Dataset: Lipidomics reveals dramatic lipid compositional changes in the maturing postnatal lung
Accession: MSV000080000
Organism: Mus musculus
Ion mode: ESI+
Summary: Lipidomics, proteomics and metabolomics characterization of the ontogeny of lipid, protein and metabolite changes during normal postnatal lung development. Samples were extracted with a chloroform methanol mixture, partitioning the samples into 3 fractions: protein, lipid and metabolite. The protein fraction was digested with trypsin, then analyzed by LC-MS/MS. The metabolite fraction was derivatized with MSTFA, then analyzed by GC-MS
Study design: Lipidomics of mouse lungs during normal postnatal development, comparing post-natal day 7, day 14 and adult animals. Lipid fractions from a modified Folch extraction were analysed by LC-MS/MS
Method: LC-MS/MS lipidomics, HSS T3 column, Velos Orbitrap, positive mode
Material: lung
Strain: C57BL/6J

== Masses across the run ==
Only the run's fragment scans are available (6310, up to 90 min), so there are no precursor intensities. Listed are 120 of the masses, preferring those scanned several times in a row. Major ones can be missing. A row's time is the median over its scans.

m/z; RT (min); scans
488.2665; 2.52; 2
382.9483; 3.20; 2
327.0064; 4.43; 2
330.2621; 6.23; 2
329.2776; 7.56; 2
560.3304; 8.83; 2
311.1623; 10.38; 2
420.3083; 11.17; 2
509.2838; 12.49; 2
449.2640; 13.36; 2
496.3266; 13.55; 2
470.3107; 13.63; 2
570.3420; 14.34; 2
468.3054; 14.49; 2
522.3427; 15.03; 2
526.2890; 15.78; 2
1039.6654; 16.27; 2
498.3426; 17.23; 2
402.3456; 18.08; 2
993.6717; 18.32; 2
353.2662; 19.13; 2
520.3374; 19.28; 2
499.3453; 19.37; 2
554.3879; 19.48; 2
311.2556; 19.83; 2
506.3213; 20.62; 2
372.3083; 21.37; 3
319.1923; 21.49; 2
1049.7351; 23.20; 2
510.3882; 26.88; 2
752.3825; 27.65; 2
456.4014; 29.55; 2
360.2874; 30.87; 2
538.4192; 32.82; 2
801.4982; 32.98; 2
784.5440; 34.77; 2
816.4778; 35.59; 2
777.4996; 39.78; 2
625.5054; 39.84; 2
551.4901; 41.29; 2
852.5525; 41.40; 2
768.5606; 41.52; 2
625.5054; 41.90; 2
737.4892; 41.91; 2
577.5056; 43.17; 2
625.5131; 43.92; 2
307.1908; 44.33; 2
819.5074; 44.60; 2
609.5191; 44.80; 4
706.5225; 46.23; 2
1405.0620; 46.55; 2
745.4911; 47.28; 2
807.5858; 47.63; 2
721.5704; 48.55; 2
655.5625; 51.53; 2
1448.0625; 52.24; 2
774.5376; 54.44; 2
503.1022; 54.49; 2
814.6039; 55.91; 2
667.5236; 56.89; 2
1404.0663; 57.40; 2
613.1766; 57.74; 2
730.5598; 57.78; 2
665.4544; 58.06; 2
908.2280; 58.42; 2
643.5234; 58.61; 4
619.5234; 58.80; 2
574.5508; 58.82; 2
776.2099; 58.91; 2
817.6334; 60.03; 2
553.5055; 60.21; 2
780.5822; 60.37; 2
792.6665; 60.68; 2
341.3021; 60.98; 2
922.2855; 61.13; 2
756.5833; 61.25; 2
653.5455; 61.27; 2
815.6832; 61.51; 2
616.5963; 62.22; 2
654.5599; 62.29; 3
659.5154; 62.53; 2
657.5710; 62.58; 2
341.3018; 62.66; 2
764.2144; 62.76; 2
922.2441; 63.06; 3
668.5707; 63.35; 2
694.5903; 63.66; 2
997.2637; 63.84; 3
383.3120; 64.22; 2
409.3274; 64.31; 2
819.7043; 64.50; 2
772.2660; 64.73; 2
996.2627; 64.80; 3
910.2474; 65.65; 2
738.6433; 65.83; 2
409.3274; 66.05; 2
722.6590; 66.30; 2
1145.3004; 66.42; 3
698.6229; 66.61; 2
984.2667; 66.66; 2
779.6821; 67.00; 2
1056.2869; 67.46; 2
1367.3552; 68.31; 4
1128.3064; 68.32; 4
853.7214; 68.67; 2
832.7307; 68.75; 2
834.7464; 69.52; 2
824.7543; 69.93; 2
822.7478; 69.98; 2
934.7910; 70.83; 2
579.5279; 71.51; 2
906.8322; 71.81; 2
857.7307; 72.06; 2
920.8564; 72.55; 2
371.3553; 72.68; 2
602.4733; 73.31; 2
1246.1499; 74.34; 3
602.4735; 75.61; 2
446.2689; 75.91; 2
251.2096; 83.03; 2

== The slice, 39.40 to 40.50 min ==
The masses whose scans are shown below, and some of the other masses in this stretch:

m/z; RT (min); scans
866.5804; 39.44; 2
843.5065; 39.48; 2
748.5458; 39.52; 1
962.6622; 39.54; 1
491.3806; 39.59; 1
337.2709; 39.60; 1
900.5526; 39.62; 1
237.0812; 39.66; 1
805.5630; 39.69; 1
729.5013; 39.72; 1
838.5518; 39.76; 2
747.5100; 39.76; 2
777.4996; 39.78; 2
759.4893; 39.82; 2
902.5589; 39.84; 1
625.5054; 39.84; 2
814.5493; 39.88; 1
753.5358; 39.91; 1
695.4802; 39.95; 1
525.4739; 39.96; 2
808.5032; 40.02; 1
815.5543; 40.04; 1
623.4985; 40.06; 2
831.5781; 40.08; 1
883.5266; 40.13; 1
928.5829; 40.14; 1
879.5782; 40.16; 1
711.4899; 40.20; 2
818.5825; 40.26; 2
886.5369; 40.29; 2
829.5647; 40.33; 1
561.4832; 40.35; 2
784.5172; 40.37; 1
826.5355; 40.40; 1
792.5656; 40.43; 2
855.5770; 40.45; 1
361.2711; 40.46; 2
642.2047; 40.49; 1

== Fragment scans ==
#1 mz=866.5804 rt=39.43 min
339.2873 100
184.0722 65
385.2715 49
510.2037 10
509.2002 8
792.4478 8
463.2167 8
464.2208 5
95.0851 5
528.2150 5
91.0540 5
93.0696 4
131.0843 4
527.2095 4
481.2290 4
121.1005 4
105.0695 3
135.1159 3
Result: Assigned ions: 385.2715 C25H37O3+, 339.2873 C21H39O3+, 184.0722 C5H15NO4P+. Ion C48H85NO10P+, likely [M+H]+ of C48H84NO10P; structure open. Estimated probability 0.86. Likely class: Glycerophospholipids.

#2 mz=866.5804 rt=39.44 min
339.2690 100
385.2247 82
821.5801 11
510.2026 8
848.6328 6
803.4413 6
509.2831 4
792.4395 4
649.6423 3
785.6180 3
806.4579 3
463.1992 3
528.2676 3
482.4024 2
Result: Best ion formula, uncertain: C48H85NO10P+. A better scan would help confirm this.

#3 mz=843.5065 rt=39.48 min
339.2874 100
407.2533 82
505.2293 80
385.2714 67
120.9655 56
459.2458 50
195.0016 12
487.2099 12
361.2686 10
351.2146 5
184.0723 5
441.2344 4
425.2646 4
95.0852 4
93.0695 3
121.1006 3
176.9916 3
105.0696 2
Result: Fragments: 505.2293 C25H39NaO7P+, 385.2714 C25H37O3+, 339.2874 C21H39O3+, 195.0016 C3H9NaO6P+. Best ion formula, uncertain: C46H77NaO10P+.

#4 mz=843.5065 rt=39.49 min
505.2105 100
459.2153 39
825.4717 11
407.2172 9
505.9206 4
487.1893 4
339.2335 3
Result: Best ion formula, uncertain: C46H77NaO10P+. A better scan would help confirm this.

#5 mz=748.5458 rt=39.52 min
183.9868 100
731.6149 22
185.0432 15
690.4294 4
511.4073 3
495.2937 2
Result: Candidate ion formulas, none certain: C40H79NO9P+ 0.12. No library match.

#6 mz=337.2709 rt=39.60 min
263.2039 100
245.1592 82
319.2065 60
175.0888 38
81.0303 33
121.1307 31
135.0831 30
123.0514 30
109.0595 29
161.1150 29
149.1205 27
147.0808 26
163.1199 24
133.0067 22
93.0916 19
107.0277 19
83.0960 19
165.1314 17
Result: Best ion formula, uncertain: C21H37O3+. Much of the strong signal is not assigned to this ion.

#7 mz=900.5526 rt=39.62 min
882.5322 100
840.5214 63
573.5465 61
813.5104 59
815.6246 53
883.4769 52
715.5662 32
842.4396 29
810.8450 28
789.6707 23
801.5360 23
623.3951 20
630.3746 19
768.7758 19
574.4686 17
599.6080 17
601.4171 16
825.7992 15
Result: Best ion formula, uncertain: C47H83NO13P+. This ion alone may not settle the call.

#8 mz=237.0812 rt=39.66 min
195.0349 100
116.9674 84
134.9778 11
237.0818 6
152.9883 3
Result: Reads as inorganic or metal-containing ion. Estimated probability 0.93.

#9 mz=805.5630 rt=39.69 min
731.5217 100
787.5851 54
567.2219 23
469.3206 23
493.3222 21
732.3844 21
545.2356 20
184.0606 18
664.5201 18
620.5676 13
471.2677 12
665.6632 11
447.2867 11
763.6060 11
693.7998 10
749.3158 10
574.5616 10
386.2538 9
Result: Tentatively the lipid PS 36:2 (C42H78NO10P, [M+NH4]+).

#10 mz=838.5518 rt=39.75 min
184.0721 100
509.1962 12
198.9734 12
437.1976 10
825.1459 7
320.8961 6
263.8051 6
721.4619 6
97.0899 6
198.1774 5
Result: Ion C46H81NO10P+, likely [M]+ of C46H81NO10P; structure open. Estimated probability 0.72.

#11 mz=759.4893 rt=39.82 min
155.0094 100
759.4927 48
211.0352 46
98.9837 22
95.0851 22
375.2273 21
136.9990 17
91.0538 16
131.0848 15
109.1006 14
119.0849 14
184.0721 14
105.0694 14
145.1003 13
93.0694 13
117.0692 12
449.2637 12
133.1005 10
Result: Candidate ion formulas, none certain: C44H72O8P+ 0.61. If right, neutral C44H71O8P, [M+H]+. Assuming C44H72O8P+: assigned ions: 211.0352 C6H12O6P+, 155.0094 C3H8O5P+, 98.9837 H4O4P+. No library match.

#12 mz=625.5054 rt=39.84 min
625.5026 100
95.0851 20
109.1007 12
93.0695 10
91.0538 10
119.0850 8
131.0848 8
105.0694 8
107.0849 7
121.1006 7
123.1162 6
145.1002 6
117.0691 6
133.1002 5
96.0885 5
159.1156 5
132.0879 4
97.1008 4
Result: Fragments with one fitting formula: 119.0850 C9H11+, 109.1007 C8H13+, 95.0851 C7H11+, 93.0695 C7H9+, 91.0538 C7H7+. No formula scored well. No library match.

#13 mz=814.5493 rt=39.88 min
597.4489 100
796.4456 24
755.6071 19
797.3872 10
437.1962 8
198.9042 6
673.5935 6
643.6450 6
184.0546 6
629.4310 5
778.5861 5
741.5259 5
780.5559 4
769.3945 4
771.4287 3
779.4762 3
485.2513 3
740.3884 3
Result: Tentatively the lipid PS 36:0 (C42H82NO10P, [M+Na]+). Estimated probability 0.56.

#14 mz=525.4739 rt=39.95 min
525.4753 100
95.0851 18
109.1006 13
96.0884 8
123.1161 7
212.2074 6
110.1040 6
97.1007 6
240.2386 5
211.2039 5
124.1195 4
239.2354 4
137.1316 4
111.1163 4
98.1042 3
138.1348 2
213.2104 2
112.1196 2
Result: Fragments with one fitting formula: 137.1316 C10H17+, 123.1161 C9H15+, 109.1006 C8H13+, 97.1007 C7H13+, 95.0851 C7H11+. No formula scored well. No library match.

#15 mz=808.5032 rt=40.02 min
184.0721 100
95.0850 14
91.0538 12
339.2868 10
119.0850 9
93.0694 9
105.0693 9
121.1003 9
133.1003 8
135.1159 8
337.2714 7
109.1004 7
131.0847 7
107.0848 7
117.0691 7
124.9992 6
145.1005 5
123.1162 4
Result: Fragments: 184.0721 C5H15NO4P+, 95.0850 C7H11+, 91.0538 C7H7+. Ion C44H75NO10P+, likely [M+H]+ of C44H74NO10P; structure open. Estimated probability 0.93.

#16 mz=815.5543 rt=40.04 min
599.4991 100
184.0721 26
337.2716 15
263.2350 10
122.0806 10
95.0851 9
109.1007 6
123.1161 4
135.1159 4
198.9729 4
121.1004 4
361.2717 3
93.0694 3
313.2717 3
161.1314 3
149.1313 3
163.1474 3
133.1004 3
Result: Fragments with one fitting formula: 122.0806 C4H12NO3+, 109.1007 C8H13+, 95.0851 C7H11+. No formula scored well. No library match.

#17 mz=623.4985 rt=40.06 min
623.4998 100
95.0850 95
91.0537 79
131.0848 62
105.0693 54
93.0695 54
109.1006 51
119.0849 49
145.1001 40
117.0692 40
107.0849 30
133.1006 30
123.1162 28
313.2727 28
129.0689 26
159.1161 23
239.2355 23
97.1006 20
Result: Fragment formulas: 131.0848 C10H11+, 105.0693 C8H9+, 95.0850 C7H11+, 91.0537 C7H7+. Ion formula C41H67O4+; adduct and structure open. Estimated probability 0.98.

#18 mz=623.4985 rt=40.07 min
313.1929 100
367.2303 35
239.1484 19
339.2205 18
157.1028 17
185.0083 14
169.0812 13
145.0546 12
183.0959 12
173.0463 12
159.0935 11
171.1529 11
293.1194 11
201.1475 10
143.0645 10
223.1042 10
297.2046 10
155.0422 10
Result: Ion formula C41H67O4+; adduct and structure open. A better scan would help confirm this.

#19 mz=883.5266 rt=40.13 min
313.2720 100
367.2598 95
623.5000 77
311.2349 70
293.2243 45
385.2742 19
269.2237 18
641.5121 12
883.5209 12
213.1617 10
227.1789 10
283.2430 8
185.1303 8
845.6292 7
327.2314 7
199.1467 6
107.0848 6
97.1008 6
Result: Fragments: 641.5121 C41H69O5+, 313.2720 C19H37O3+, 311.2349 C22H31O+, 293.2243 C22H29+, 269.2237 C20H29+, 213.1617 C16H21+. [M+H]+ of PI 38:6, C47H79O13P. Estimated probability 0.94.

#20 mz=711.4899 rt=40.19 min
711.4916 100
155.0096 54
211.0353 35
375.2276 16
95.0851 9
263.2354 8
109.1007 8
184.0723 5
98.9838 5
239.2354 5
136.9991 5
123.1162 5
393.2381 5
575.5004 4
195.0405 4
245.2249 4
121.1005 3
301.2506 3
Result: Candidate ion formulas, none certain: C40H72O8P+ 0.62. If right, neutral C40H71O8P, [M+H]+. Assuming C40H72O8P+: fragment formulas: 211.0353 C6H12O6P+, 155.0096 C3H8O5P+. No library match.

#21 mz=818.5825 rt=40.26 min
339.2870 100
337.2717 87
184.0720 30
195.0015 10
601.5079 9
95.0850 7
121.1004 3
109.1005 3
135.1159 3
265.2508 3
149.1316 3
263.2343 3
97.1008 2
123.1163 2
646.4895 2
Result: Fragments: 339.2870 C21H39O3+, 337.2717 C21H37O3+, 184.0720 C5H15NO4P+, 95.0850 C7H11+. Probably PS 38:1, C44H84NO10P, as [M+H]+. Estimated probability 0.90.

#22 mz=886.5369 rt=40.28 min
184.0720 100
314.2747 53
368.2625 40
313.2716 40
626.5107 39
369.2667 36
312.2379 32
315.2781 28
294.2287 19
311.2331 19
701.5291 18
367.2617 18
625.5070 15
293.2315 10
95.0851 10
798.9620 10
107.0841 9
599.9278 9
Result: Best ion formula, uncertain: C46H81NO13P+. Estimated probability 0.73.

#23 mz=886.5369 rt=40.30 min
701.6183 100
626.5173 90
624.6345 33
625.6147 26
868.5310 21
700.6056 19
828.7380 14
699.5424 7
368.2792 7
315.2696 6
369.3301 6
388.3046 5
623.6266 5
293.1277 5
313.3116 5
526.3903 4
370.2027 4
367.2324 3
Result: Precursor loses H2O to 868.5310. Best ion formula, uncertain: C46H81NO13P+. A better scan would help confirm this.

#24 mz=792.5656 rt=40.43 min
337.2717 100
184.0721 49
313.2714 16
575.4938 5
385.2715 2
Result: Tentatively the lipid PS 36:0 (C42H82NO10P, [M+H]+). A better scan would help confirm this. Estimated probability 0.51.

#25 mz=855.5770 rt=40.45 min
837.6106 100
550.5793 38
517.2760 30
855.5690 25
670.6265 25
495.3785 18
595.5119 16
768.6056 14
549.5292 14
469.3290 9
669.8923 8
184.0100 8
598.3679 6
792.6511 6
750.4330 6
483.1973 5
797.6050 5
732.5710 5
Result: Best ion formula, uncertain: C46H84N2O10P+. This ion alone may not settle the call.

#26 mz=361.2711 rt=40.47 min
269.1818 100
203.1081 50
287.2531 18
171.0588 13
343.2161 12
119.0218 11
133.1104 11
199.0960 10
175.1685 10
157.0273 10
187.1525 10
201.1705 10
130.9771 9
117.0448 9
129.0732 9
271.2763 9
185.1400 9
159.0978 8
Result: Best ion formula, uncertain: C23H37O3+. Much of the strong signal is not assigned to this ion.

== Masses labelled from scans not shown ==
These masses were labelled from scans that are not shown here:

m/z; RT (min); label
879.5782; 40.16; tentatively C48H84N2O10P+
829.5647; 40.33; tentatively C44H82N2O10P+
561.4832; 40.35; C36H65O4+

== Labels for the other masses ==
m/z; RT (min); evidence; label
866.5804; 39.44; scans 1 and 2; probably C48H84NO10P [M+H]+
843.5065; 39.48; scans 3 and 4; tentatively C46H77NaO10P+
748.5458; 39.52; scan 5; no label
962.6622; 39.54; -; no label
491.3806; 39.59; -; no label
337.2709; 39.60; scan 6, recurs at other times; tentatively C21H37O3+ (the spectrum may be mixed) (perhaps background, or a peak's tail)
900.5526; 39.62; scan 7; tentatively C47H83NO13P+
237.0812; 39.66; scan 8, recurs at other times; probably an inorganic or metal-containing ion (perhaps background, or a peak's tail)
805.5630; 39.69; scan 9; tentatively PS 36:2, C42H78NO10P [M+NH4]+
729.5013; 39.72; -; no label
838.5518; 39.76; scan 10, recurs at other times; probably C46H81NO10P [M]+ (perhaps background, or a peak's tail)
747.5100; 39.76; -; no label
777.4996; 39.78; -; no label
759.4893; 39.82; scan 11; no label
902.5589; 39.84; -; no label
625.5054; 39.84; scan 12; no label
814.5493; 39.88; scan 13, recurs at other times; tentatively PS 36:0, C42H82NO10P [M+Na]+ (perhaps background, or a peak's tail)
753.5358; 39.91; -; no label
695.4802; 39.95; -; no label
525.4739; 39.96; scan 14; no label
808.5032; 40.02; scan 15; probably C44H74NO10P [M+H]+
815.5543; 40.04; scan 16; no label
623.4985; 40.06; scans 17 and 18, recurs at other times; C41H67O4+ (perhaps background, or a peak's tail)
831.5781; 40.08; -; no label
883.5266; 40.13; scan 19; PI 38:6, C47H79O13P [M+H]+
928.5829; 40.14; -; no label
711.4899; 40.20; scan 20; no label
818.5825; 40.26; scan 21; likely PS 38:1, C44H84NO10P [M+H]+
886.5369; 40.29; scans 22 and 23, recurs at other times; tentatively C46H81NO13P+ (perhaps background, or a peak's tail)
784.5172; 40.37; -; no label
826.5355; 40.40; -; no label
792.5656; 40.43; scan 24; tentatively PS 36:0, C42H82NO10P [M+H]+
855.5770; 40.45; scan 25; tentatively C46H84N2O10P+
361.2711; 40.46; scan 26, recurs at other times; tentatively C23H37O3+ (the spectrum may be mixed) (perhaps background, or a peak's tail)
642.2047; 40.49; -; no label